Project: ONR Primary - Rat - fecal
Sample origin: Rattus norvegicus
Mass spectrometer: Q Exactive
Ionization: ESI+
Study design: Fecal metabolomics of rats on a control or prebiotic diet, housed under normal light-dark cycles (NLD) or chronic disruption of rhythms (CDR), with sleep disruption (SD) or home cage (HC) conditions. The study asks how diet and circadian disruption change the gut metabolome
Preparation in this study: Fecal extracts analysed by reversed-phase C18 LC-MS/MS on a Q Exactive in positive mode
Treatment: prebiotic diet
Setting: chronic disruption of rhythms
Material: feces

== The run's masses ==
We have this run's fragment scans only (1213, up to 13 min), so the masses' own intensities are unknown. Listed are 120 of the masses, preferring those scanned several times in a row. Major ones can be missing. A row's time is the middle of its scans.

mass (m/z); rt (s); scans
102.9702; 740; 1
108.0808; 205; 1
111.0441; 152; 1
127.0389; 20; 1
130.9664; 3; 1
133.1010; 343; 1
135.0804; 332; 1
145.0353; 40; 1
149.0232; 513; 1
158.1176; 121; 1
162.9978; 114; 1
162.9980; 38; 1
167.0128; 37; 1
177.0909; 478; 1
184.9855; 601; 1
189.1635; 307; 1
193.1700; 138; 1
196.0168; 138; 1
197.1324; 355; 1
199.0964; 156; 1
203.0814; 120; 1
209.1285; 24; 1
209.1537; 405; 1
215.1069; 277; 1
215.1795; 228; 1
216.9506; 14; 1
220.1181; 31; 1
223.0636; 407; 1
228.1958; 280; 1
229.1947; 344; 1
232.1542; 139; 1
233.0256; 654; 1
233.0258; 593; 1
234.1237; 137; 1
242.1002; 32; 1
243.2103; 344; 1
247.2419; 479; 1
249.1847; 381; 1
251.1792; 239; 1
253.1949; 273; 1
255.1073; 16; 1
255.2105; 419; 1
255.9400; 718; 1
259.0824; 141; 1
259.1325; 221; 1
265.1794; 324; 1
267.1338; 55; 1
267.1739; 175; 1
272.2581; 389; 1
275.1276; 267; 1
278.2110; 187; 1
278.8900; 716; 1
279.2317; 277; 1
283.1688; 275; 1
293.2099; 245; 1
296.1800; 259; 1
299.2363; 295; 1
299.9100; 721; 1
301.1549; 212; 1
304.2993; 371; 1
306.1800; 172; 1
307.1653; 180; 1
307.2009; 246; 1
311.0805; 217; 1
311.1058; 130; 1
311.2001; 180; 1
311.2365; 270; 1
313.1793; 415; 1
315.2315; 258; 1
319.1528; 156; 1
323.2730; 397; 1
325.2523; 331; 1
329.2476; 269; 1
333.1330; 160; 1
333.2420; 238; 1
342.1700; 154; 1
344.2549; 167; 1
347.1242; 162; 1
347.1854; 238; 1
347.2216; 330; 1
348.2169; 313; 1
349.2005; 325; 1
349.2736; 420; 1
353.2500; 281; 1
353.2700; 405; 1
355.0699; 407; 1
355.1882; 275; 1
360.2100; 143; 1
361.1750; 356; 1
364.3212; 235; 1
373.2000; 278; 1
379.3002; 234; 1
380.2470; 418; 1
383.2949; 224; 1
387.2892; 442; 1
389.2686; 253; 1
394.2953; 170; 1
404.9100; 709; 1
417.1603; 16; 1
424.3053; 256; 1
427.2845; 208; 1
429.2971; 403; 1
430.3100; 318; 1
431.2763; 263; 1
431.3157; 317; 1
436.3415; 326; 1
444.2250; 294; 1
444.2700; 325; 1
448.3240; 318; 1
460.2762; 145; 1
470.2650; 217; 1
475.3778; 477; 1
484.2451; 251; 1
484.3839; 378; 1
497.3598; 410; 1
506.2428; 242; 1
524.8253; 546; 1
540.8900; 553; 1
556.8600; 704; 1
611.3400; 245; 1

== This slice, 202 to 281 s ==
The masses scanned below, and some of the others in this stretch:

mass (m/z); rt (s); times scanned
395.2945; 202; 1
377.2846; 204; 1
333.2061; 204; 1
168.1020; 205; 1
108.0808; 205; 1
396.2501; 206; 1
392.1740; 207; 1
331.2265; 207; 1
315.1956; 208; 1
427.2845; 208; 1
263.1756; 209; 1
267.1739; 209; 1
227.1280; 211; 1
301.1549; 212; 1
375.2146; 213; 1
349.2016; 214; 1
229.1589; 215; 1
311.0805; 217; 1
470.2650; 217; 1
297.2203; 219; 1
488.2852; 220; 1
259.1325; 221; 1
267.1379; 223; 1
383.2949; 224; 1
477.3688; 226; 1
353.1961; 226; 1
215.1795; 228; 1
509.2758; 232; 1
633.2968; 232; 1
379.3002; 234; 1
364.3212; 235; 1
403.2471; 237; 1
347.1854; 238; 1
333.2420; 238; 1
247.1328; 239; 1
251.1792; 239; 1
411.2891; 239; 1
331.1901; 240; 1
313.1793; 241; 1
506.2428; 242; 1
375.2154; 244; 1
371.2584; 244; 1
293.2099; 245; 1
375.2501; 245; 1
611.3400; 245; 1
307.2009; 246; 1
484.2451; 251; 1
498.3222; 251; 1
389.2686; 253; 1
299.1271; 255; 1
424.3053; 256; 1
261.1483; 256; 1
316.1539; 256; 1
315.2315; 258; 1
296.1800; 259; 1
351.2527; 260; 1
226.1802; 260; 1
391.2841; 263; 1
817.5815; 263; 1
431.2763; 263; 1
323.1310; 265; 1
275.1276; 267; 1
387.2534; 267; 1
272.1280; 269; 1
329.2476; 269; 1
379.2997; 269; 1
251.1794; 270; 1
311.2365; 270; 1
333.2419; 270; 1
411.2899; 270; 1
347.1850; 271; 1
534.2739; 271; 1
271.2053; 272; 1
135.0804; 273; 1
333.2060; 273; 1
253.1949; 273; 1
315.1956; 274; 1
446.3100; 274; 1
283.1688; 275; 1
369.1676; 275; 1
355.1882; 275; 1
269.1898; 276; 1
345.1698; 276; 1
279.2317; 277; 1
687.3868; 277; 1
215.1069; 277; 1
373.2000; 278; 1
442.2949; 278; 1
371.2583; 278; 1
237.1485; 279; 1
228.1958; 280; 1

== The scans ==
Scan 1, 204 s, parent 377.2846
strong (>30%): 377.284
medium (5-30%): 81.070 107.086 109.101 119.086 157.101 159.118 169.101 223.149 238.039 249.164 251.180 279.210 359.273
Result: The ion is C27H37O+.
Annotated peaks: 377.284 precursor | 359.273 C27H35+ (H2O lost) | 279.210 C21H27+ (C6H10O lost) | 251.180 C19H23+ | 249.164 C19H21+ | 223.149 C17H19+ | 169.101 C13H13+ | 159.118 C12H15+ | 157.101 C12H13+ | 119.086 C9H11+ | 109.101 C8H13+ | 107.086 C8H11+ | 81.070 C6H9+

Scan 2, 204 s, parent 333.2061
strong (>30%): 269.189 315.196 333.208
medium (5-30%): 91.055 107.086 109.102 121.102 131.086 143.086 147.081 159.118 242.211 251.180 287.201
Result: The ion is C20H29O4+.
Annotated peaks: 333.208 precursor | 315.196 C20H27O3+ (H2O lost) | 287.201 C19H27O2+ (CH2O2 lost) | 269.189 C19H25O+ (CH2O2 + H2O lost) | 251.180 C19H23+ | 159.118 C12H15+ | 147.081 C10H11O+ | 143.086 C11H11+ | 131.086 C10H11+ | 121.102 C9H13+ | 109.102 C8H13+ | 107.086 C8H11+ | 91.055 C7H7+

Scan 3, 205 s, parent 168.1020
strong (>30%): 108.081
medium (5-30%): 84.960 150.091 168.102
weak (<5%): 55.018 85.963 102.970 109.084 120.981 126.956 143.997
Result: Ion C9H14NO2+, likely [M+H]+ of C9H13NO2; structure open.
Annotated peaks: 168.102 precursor | 150.091 C9H12NO+ (H2O lost) | 108.081 C7H10N+ (C2H4O2 lost)

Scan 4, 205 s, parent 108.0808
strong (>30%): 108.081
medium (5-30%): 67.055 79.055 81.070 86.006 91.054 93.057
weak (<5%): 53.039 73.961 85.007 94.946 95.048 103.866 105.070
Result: The ion is C7H10N+.
Annotated peaks: 108.081 precursor | 93.057 C6H7N+• | 91.054 C7H7+ (NH3 lost) | 81.070 C6H9+ (HCN lost) | 79.055 C6H7+ (CH3N lost) | 67.055 C5H7+ (C2H3N lost) | 53.039 C4H5+ (C3H5N lost)

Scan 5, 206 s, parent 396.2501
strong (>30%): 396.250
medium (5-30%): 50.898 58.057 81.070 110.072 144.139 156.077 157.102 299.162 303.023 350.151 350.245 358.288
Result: Ion C20H34N3O5+, likely [M+H]+ of C20H33N3O5; structure open. Class: Carboxylic acids and derivatives.
Structure candidates for C20H33N3O5 [M+H]+, most likely first: 0.18 O=C(O)CCCCCCCCCCCCC(=O)NC(Cc1cnc[nH]1)C(=O)O (in silico) | 0.03 CCCCCCCCCCOC(=O)CCC(=O)NC(Cc1cnc[nH]1)C(=O)O (in silico) | 0.79 something else
Annotated peaks: 396.250 precursor | 350.245 C19H32N3O3+ (CH2O2 lost) | 299.162 C14H23N2O5+ (C6H11N lost) | 157.102 C12H13+ | 156.077 C6H10N3O2+ | 110.072 C5H8N3+ | 81.070 C6H9+

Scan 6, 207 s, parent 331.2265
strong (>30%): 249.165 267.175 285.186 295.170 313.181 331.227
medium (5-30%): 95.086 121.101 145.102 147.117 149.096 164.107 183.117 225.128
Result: The ion is C21H31O3+.
Structure candidates for C21H30O3 [M+H]+, most likely first: 0.05 CCOC1=CC2=C(C)CC3C4CCC(=O)C4CC(O)C3C2(C)CC1 | 0.04 CCOC1CC2(C)C(=CC1=O)CCC1C3CCC(=O)C3(C)CCC12 | 0.04 CCOC1CCC2(C)C(=CC(=O)C3C4CCC(=O)C4(C)CCC32)C1 | 0.87 something else
Annotated peaks: 331.227 precursor | 285.186 C19H25O2+ (C2H6O lost) | 267.175 C19H23O+ | 249.165 C19H21+ | 183.117 C14H15+ | 149.096 C10H13O+ | 147.117 C11H15+ | 145.102 C11H13+ | 121.101 C9H13+ | 95.086 C7H11+

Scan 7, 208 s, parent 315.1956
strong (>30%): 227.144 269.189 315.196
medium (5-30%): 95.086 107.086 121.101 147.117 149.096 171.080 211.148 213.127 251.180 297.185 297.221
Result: The ion is C20H27O3+.
Structure candidates, most likely first: 0.12 CC(C)c1ccc2c(c1)C(=O)CC1C(C)(C(=O)O)CCCC21C as [M+H]+ | 0.09 CC(C)(O)c1ccc2c(c1)C(O)CC1C(C)(C(=O)O)CCCC21C as [M+H-H2O]+ | 0.05 12-Oxograndiflorenic acid, C=C1CC23CCC4C(C)(C(=O)O)CCCC4(C)C2=CC(=O)C1C3 as [M+H]+ | 0.04 CC(C)c1ccc2c(c1)C(OO)CC1C(C)(C(=O)O)CCCC21C as [M+H-H2O]+ | 0.70 something else
Annotated peaks: 315.196 precursor | 297.185 C20H25O2+ (H2O lost) | 269.189 C19H25O+ (CH2O2 lost) | 251.180 C19H23+ (CH2O2 + H2O lost) | 227.144 C16H19O+ (C4H8O2 lost) | 213.127 C15H17O+ | 211.148 C16H19+ | 171.080 C12H11O+ | 149.096 C10H13O+ | 147.117 C11H15+ | 121.101 C9H13+ | 107.086 C8H11+ | 95.086 C7H11+

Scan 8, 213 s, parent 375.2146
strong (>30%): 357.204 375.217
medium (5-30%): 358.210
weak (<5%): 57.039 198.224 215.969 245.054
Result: Ion C20H32NaO5+, likely [M+Na]+ of C20H32O5; structure open.
Structure candidates for C20H32O5 [M+Na]+, most likely first: 0.49 Prostaglandin E2, CCCCCC(O)C=CC1C(O)CC(=O)C1CC=CCCCC(=O)O | 0.26 PGI2, CCCCCC(O)C=CC1C(O)CC2OC(=CCCCC(=O)O)CC21 | 0.07 PGD2 (LMFA03010004), CCCCCC(O)C=CC1C(=O)CC(O)C1CC=CCCCC(=O)O | 0.05 Prostaglandin H2, CCCCCC(O)C=CC1C2CC(OO2)C1CC=CCCCC(=O)O | 0.13 something else
Annotated peaks: 375.217 precursor | 357.204 C20H30NaO4+ (H2O lost)

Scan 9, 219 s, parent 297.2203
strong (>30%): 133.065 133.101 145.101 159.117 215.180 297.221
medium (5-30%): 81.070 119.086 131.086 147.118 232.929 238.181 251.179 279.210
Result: Ion formula probably C21H29O+.
Annotated peaks: 297.221 precursor | 279.210 C21H27+ (H2O lost) | 251.179 C19H23+ (C2H6O lost) | 215.180 C16H23+ (C5H6O lost) | 159.117 C12H15+ | 147.118 C11H15+ | 145.101 C11H13+ | 133.101 C10H13+ | 133.065 C9H9O+ | 131.086 C10H11+ | 119.086 C9H11+ | 81.070 C6H9+

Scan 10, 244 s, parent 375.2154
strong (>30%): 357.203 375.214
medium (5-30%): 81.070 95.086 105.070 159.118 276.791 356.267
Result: Ion C20H32NaO5+, likely [M+Na]+ of C20H32O5; structure open.
Annotated peaks: 375.214 precursor | 357.203 C20H30NaO4+ (H2O lost) | 159.118 C12H15+ | 105.070 C8H9+ | 95.086 C7H11+ | 81.070 C6H9+

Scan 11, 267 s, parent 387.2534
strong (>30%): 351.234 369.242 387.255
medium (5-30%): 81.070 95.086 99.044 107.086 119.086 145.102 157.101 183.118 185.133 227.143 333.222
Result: The ion is C24H35O4+.
Annotated peaks: 387.255 precursor | 369.242 C24H33O3+ (H2O lost) | 333.222 C24H29O+ (3 H2O lost) | 227.143 C16H19O+ | 185.133 C14H17+ | 183.118 C14H15+ | 157.101 C12H13+ | 145.102 C11H13+ | 119.086 C9H11+ | 107.086 C8H11+ | 99.044 C5H7O2+ | 95.086 C7H11+ | 81.070 C6H9+

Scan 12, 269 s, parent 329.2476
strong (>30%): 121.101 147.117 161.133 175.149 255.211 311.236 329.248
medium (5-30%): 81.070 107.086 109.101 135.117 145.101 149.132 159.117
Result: The ion is C22H33O2+. Class: Steroids and steroid derivatives.
Annotated peaks: 329.248 precursor | 311.236 C22H31O+ (H2O lost) | 255.211 C19H27+ (C3H6O2 lost) | 175.149 C13H19+ | 161.133 C12H17+ | 159.117 C12H15+ | 149.132 C11H17+ | 147.117 C11H15+ | 145.101 C11H13+ | 135.117 C10H15+ | 121.101 C9H13+ | 109.101 C8H13+ | 107.086 C8H11+ | 81.070 C6H9+

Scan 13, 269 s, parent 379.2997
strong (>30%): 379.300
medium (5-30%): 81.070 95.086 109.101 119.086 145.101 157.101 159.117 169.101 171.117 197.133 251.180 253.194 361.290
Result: The ion is C27H39O+.
Annotated peaks: 379.300 precursor | 361.290 C27H37+ (H2O lost) | 253.194 C19H25+ | 251.180 C19H23+ | 197.133 C15H17+ | 171.117 C13H15+ | 169.101 C13H13+ | 159.117 C12H15+ | 157.101 C12H13+ | 145.101 C11H13+ | 119.086 C9H11+ | 109.101 C8H13+ | 95.086 C7H11+ | 81.070 C6H9+

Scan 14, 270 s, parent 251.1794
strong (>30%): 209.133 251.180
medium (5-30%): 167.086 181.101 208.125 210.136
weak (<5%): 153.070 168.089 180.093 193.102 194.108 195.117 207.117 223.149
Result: The ion is C19H23+.
Annotated peaks: 251.180 precursor | 209.133 C16H17+ (C3H6 lost) | 208.125 C16H16+• | 181.101 C14H13+ (C5H10 lost) | 167.086 C13H11+ (C6H12 lost)

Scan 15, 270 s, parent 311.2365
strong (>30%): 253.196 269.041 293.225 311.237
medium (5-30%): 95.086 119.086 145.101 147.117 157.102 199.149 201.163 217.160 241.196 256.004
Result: The ion is C22H31O+.
Structure candidates for C22H32O2 [M+H-H2O]+, most likely first: 0.30 CC(C=O)C1CCC2C3=CC=C4CC(O)CCC4(C)C3CCC21C | 0.03 CC#CC1(O)CCC2C3CCC4CC(=O)CCC4(C)C3CCC21C | 0.67 something else
Annotated peaks: 311.237 precursor | 253.196 C19H25+ (C3H6O lost) | 241.196 C18H25+ (C4H6O lost) | 217.160 C15H21O+ (C7H10 lost) | 199.149 C15H19+ | 157.102 C12H13+ | 147.117 C11H15+ | 145.101 C11H13+ | 119.086 C9H11+ | 95.086 C7H11+

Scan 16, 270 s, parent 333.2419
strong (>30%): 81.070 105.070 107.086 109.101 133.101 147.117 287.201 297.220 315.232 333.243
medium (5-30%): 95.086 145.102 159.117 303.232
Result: Ion C21H33O3+, likely [M+H]+ of C21H32O3; structure open.
Structure candidates for C21H32O3 [M+H]+, most likely first: 0.24 Alfaxalone, CC(=O)C1CCC2C3CCC4CC(O)CCC4(C)C3C(=O)CC12C | 0.06 CC(=O)C1CCC2C3CCC4CCC(O)CC4(C)C3C(=O)CC12C | 0.05 CC(=O)C1CCC2C3CCC4CCCC(O)C4(C)C3C(=O)CC12C | 0.05 CC(=O)C1CCC2C3CCC4CC(O)C(=O)CC4(C)C3CCC12C | 0.03 CC(=O)C1CCC2(C)C(CCC3C4CCC(=O)OC4(C)CCC32)C1 (in silico) | 0.57 something else
Annotated peaks: 333.243 precursor | 315.232 C21H31O2+ (H2O lost) | 303.232 C20H31O2+ (CH2O lost) | 297.220 C21H29O+ (2 H2O lost) | 287.201 C19H27O2+ (C2H6O lost) | 159.117 C12H15+ | 147.117 C11H15+ | 145.102 C11H13+ | 133.101 C10H13+ | 109.101 C8H13+ | 107.086 C8H11+ | 105.070 C8H9+ | 95.086 C7H11+ | 81.070 C6H9+

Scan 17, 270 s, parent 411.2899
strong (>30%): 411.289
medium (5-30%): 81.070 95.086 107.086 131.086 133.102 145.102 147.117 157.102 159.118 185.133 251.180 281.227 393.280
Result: The ion is C27H39O3+. Class: Steroids and steroid derivatives.
Annotated peaks: 411.289 precursor | 393.280 C27H37O2+ (H2O lost) | 281.227 C21H29+ | 251.180 C19H23+ | 185.133 C14H17+ | 159.118 C12H15+ | 157.102 C12H13+ | 147.117 C11H15+ | 145.102 C11H13+ | 133.102 C10H13+ | 131.086 C10H11+ | 107.086 C8H11+ | 95.086 C7H11+ | 81.070 C6H9+

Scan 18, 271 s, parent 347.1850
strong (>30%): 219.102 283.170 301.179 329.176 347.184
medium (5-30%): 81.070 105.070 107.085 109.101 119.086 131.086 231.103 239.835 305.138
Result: Ion C20H27O5+, likely [M+H]+ of C20H26O5; structure open.
Annotated peaks: 347.184 precursor | 329.176 C20H25O4+ (H2O lost) | 305.138 C17H21O5+ (C3H6 lost) | 301.179 C19H25O3+ (CH2O2 lost) | 283.170 C19H23O2+ (CH2O2 + H2O lost) | 231.103 C14H15O3+ | 219.102 C13H15O3+ | 131.086 C10H11+ | 119.086 C9H11+ | 109.101 C8H13+ | 107.085 C8H11+ | 105.070 C8H9+ | 81.070 C6H9+

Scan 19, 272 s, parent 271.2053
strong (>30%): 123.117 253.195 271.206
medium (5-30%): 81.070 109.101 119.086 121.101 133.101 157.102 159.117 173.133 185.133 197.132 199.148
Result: The ion is C19H27O+.
Annotated peaks: 271.206 precursor | 253.195 C19H25+ (H2O lost) | 199.148 C15H19+ (C4H8O lost) | 197.132 C15H17+ (C4H10O lost) | 185.133 C14H17+ (C5H10O lost) | 173.133 C13H17+ (C6H10O lost) | 159.117 C12H15+ | 157.102 C12H13+ | 133.101 C10H13+ | 123.117 C9H15+ | 121.101 C9H13+ | 119.086 C9H11+ | 109.101 C8H13+ | 81.070 C6H9+

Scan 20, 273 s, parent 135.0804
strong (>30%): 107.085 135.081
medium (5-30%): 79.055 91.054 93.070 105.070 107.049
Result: The ion is C9H11O+.
Annotated peaks: 135.081 precursor | 107.085 C8H11+ (CO lost) | 107.049 C7H7O+ (C2H4 lost) | 105.070 C8H9+ (CH2O lost) | 93.070 C7H9+ (C2H2O lost) | 91.054 C7H7+ (C2H4O lost) | 79.055 C6H7+ (C3H4O lost)

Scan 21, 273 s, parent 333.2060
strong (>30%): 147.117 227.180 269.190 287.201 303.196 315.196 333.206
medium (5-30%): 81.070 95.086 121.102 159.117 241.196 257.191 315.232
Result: Ion C20H29O4+, likely [M+H]+ of C20H28O4; structure open.
Annotated peaks: 333.206 precursor | 315.196 C20H27O3+ (H2O lost) | 303.196 C19H27O3+ (CH2O lost) | 287.201 C19H27O2+ (CH2O2 lost) | 269.190 C19H25O+ (CH2O2 + H2O lost) | 257.191 C18H25O+ (C2H4O3 lost) | 241.196 C18H25+ (C2H4O4 lost) | 227.180 C17H23+ | 159.117 C12H15+ | 147.117 C11H15+ | 121.102 C9H13+ | 95.086 C7H11+ | 81.070 C6H9+

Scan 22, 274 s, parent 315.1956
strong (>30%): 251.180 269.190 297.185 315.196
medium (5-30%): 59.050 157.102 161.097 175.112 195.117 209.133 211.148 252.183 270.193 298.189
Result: The ion is C20H27O3+. Class: Prenol lipids.
Annotated peaks: 315.196 precursor | 297.185 C20H25O2+ (H2O lost) | 269.190 C19H25O+ (CH2O2 lost) | 251.180 C19H23+ (CH2O2 + H2O lost) | 211.148 C16H19+ | 209.133 C16H17+ | 195.117 C15H15+ | 175.112 C12H15O+ | 161.097 C11H13O+ | 157.102 C12H13+ | 59.050 C3H7O+

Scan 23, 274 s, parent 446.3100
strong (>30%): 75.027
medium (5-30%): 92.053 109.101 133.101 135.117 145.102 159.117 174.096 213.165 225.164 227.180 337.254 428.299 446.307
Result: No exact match. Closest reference: Met-bMCA, CSCCC(NC(=O)CCC(C)C1CCC2C3C(O)C(O)C4CC(O)CCC4(C)C3CCC12C)C(=O)O ([M+H-2H2O]+ 504.3142), shifted by -58.0055 (-C2H2O2). 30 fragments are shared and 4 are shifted. Ion formula C27H44NO2S+. Treat the relationship as a lead only.
Annotated peaks: 446.307 precursor | 428.299 C27H42NOS+ (H2O lost) | 337.254 C24H33O+ | 227.180 C17H23+ | 225.164 C17H21+ | 213.165 C16H21+ | 174.096 C8H16NOS+ | 159.117 C12H15+ | 145.102 C11H13+ | 135.117 C10H15+ | 133.101 C10H13+ | 92.053 C3H10NS+ | 75.027 C3H7S+

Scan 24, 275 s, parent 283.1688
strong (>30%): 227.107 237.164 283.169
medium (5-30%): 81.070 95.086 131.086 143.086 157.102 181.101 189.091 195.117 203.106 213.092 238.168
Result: The ion is C19H23O2+.
Annotated peaks: 283.169 precursor | 237.164 C18H21+ (CH2O2 lost) | 227.107 C15H15O2+ (C4H8 lost) | 213.092 C14H13O2+ (C5H10 lost) | 203.106 C13H15O2+ (C6H8 lost) | 195.117 C15H15+ (C4H8O2 lost) | 189.091 C12H13O2+ (C7H10 lost) | 181.101 C14H13+ | 157.102 C12H13+ | 143.086 C11H11+ | 131.086 C10H11+ | 95.086 C7H11+ | 81.070 C6H9+

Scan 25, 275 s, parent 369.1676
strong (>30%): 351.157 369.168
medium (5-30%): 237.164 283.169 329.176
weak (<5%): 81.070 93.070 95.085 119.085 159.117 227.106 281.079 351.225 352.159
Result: Comes out with scan 18, and together they fit one molecule, C20H26O5, as [M+H]+ there and [M+Na]+ here. That would make the ion C20H26NaO5+.
Annotated peaks: 369.168 precursor | 351.157 C20H24NaO4+ (H2O lost) | 329.176 C20H25O4+ (HNaO lost) | 283.169 C19H23O2+ (CH3NaO3 lost) | 237.164 C18H21+

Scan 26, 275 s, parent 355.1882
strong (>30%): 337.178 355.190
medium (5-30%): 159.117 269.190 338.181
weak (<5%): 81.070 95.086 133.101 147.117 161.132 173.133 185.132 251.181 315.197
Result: Elutes with scan 21, and the two masses fit one molecule, C20H28O4, as [M+H]+ there and [M+Na]+ here. That would make the ion C20H28NaO4+.
Annotated peaks: 355.190 precursor | 337.178 C20H26NaO3+ (H2O lost) | 269.190 C19H25O+ (CH3NaO3 lost) | 159.117 C12H15+ | 147.117 C11H15+ | 95.086 C7H11+ | 81.070 C6H9+

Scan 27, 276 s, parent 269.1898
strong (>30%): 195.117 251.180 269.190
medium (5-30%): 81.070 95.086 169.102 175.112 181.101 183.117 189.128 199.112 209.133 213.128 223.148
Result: The ion is C19H25O+.
Annotated peaks: 269.190 precursor | 251.180 C19H23+ (H2O lost) | 223.148 C17H19+ (C2H6O lost) | 213.128 C15H17O+ (C4H8 lost) | 209.133 C16H17+ (C3H8O lost) | 199.112 C14H15O+ (C5H10 lost) | 195.117 C15H15+ (C4H10O lost) | 189.128 C13H17O+ (C6H8 lost) | 183.117 C14H15+ (C5H10O lost) | 181.101 C14H13+ (C5H12O lost) | 175.112 C12H15O+ (C7H10 lost) | 169.102 C13H13+ | 95.086 C7H11+ | 81.070 C6H9+

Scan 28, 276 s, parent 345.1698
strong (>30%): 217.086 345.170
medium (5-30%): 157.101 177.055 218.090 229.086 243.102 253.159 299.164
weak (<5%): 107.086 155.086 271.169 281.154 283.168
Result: The ion is C20H25O5+.
Annotated peaks: 345.170 precursor | 299.164 C19H23O3+ (CH2O2 lost) | 253.159 C18H21O+ (C2H4O4 lost) | 243.102 C15H15O3+ | 229.086 C14H13O3+ | 217.086 C13H13O3+ | 177.055 C10H9O3+ | 157.101 C12H13+

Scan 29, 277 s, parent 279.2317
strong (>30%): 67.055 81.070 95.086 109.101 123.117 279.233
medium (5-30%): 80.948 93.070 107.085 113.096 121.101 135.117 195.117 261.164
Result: The ion is C18H31O2+. Class: Fatty Acyls.
Annotated peaks: 279.233 precursor | 135.117 C10H15+ | 123.117 C9H15+ | 121.101 C9H13+ | 113.096 C7H13O+ | 109.101 C8H13+ | 107.085 C8H11+ | 95.086 C7H11+ | 93.070 C7H9+ | 81.070 C6H9+ | 67.055 C5H7+

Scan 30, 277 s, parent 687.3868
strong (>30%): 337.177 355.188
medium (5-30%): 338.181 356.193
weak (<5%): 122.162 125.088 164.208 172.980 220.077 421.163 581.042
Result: Comes out with scan 21, and together they fit one molecule, C20H28O4, as [M+H]+ there and [2M+Na]+ here. That would make the ion C40H56NaO8+.
Annotated peaks: 355.188 C20H28NaO4+ | 337.177 C20H26NaO3+

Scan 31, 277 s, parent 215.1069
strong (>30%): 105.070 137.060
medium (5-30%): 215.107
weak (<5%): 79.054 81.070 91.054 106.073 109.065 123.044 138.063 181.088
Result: The ion is C14H15O2+. Class: Stilbenes.
Annotated peaks: 215.107 precursor | 137.060 C8H9O2+ (C6H6 lost) | 123.044 C7H7O2+ (C7H8 lost) | 109.065 C7H9O+ | 105.070 C8H9+

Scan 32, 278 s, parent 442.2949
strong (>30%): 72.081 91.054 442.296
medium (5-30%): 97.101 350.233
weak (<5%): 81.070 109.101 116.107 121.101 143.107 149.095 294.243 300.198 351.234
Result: Ion formula probably C27H40NO4+.
Structure candidates for C27H40NO4 [M]+, most likely first: 0.12 CC(C)(CC(C)(C)c1ccc(OCCOCC[N+](C)(C)Cc2ccccc2)cc1)C(=O)O (in silico) | 0.88 something else
Annotated peaks: 442.296 precursor | 350.233 C20H32NO4+ (C7H8 lost) | 294.243 C18H32NO2+ | 97.101 C7H13+ | 91.054 C7H7+ | 72.081 C4H10N+

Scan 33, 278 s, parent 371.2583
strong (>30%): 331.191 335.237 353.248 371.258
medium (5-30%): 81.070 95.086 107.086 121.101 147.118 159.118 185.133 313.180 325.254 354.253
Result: The ion is C24H35O3+.
Annotated peaks: 371.258 precursor | 353.248 C24H33O2+ (H2O lost) | 335.237 C24H31O+ (2 H2O lost) | 325.254 C23H33O+ (CH2O2 lost) | 313.180 C20H25O3+ (C4H10 lost) | 185.133 C14H17+ | 159.118 C12H15+ | 147.118 C11H15+ | 121.101 C9H13+ | 107.086 C8H11+ | 95.086 C7H11+ | 81.070 C6H9+

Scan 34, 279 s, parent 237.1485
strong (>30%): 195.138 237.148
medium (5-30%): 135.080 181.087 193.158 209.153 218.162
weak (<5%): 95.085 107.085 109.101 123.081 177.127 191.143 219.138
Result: The ion is C14H21O3+.
Annotated peaks: 237.148 precursor | 219.138 C14H19O2+ (H2O lost) | 209.153 C13H21O2+ (CO lost) | 195.138 C12H19O2+ (C2H2O lost) | 193.158 C13H21O+ (CO2 lost) | 191.143 C13H19O+ (CH2O2 lost) | 181.087 C10H13O3+ (C4H8 lost) | 177.127 C12H17O+ (C2H4O2 lost) | 135.080 C9H11O+ | 123.081 C8H11O+ | 109.101 C8H13+ | 107.085 C8H11+ | 95.085 C7H11+

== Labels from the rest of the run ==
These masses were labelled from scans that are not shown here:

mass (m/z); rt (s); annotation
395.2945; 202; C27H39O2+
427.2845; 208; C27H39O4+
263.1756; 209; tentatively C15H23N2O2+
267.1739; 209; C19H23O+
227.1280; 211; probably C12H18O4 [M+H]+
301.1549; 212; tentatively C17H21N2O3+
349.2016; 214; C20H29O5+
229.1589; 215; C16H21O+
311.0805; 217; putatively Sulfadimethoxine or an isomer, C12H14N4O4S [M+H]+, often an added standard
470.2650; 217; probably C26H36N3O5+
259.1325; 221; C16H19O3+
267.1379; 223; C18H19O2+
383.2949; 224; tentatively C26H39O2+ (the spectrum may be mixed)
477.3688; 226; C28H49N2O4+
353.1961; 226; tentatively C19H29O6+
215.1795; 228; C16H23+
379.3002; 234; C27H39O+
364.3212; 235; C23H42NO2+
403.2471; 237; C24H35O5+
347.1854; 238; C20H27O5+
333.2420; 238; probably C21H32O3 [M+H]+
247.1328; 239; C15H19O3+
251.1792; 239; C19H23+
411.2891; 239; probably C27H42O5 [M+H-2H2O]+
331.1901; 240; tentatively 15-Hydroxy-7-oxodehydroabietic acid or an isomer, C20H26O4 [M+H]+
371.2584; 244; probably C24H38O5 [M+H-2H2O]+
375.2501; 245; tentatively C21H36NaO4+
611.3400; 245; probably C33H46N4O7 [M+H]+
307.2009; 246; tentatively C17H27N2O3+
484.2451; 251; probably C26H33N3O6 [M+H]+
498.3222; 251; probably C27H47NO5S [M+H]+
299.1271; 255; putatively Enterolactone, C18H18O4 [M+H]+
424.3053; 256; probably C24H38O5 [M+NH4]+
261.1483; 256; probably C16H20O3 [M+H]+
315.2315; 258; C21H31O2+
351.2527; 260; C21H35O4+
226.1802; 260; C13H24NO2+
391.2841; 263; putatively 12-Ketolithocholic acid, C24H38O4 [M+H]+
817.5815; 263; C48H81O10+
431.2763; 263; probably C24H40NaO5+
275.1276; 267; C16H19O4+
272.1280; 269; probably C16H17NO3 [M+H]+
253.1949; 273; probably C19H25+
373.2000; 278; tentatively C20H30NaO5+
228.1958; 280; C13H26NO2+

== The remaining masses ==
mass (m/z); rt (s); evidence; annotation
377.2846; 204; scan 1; C27H37O+
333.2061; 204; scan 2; C20H29O4+
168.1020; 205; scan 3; probably C9H13NO2 [M+H]+
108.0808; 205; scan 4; C7H10N+
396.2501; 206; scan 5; probably C20H33N3O5 [M+H]+
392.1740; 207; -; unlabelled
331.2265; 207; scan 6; C21H31O3+
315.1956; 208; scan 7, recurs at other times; C20H27O3+ (perhaps background, or a peak's tail)
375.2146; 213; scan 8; probably C20H32O5 [M+Na]+
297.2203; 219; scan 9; tentatively C21H29O+
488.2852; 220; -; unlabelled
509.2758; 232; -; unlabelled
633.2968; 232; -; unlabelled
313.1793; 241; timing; probably [M+H-H2O]+ of the molecule that gives 331.1901 (tentatively 15-Hydroxy-7-oxodehydroabietic acid or an isomer)
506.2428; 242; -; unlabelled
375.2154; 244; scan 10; probably C20H32O5 [M+Na]+
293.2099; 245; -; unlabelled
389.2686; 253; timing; probably [M+H-H2O]+ of the molecule that gives 424.3053 (C24H38O5)
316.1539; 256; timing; probably [M+NH4]+ of the molecule that gives 299.1271 (putatively Enterolactone)
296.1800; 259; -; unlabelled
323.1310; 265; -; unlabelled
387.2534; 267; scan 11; C24H35O4+
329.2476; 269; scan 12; C22H33O2+
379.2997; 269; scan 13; C27H39O+
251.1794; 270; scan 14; C19H23+
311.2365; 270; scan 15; C22H31O+
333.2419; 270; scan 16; probably C21H32O3 [M+H]+
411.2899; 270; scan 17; C27H39O3+
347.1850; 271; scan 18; probably C20H26O5 [M+H]+
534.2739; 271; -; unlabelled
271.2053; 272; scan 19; C19H27O+
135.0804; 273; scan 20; C9H11O+
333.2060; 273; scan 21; probably C20H28O4 [M+H]+
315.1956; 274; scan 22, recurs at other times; C20H27O3+ (perhaps background, or a peak's tail)
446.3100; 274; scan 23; C27H44NO2S+
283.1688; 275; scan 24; C19H23O2+
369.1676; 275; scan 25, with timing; probably [M+Na]+ of the molecule that gives 347.1850 (C20H26O5)
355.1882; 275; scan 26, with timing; probably [M+Na]+ of the molecule that gives 333.2060 (C20H28O4)
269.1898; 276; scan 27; C19H25O+
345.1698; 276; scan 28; C20H25O5+
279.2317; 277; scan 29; C18H31O2+
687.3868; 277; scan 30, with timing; probably [2M+Na]+ of the molecule that gives 333.2060 (C20H28O4)
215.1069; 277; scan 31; C14H15O2+
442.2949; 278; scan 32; tentatively C27H40NO4+
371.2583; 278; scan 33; C24H35O3+
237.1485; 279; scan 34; C14H21O3+

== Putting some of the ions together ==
- At 240 s, 2 masses probably come from one molecule, tentatively 15-Hydroxy-7-oxodehydroabietic acid or an isomer (C20H26O4): 331.1901 [M+H]+ and 313.1793 [M+H-H2O]+.
- At 255 s, 2 masses probably come from one molecule, putatively Enterolactone (C18H18O4): 299.1271 [M+H]+ and 316.1539 [M+NH4]+.
- At 256 s, 2 masses probably come from one molecule, C24H38O5: 424.3053 [M+NH4]+ and 389.2686 [M+H-H2O]+.
- At 271 s, 2 masses probably come from one molecule, C20H26O5: 347.1850 [M+H]+ and 369.1676 [M+Na]+.
- At 273 s, 3 masses probably come from one molecule, C20H28O4: 333.2060 [M+H]+, 355.1882 [M+Na]+ and 687.3868 [2M+Na]+.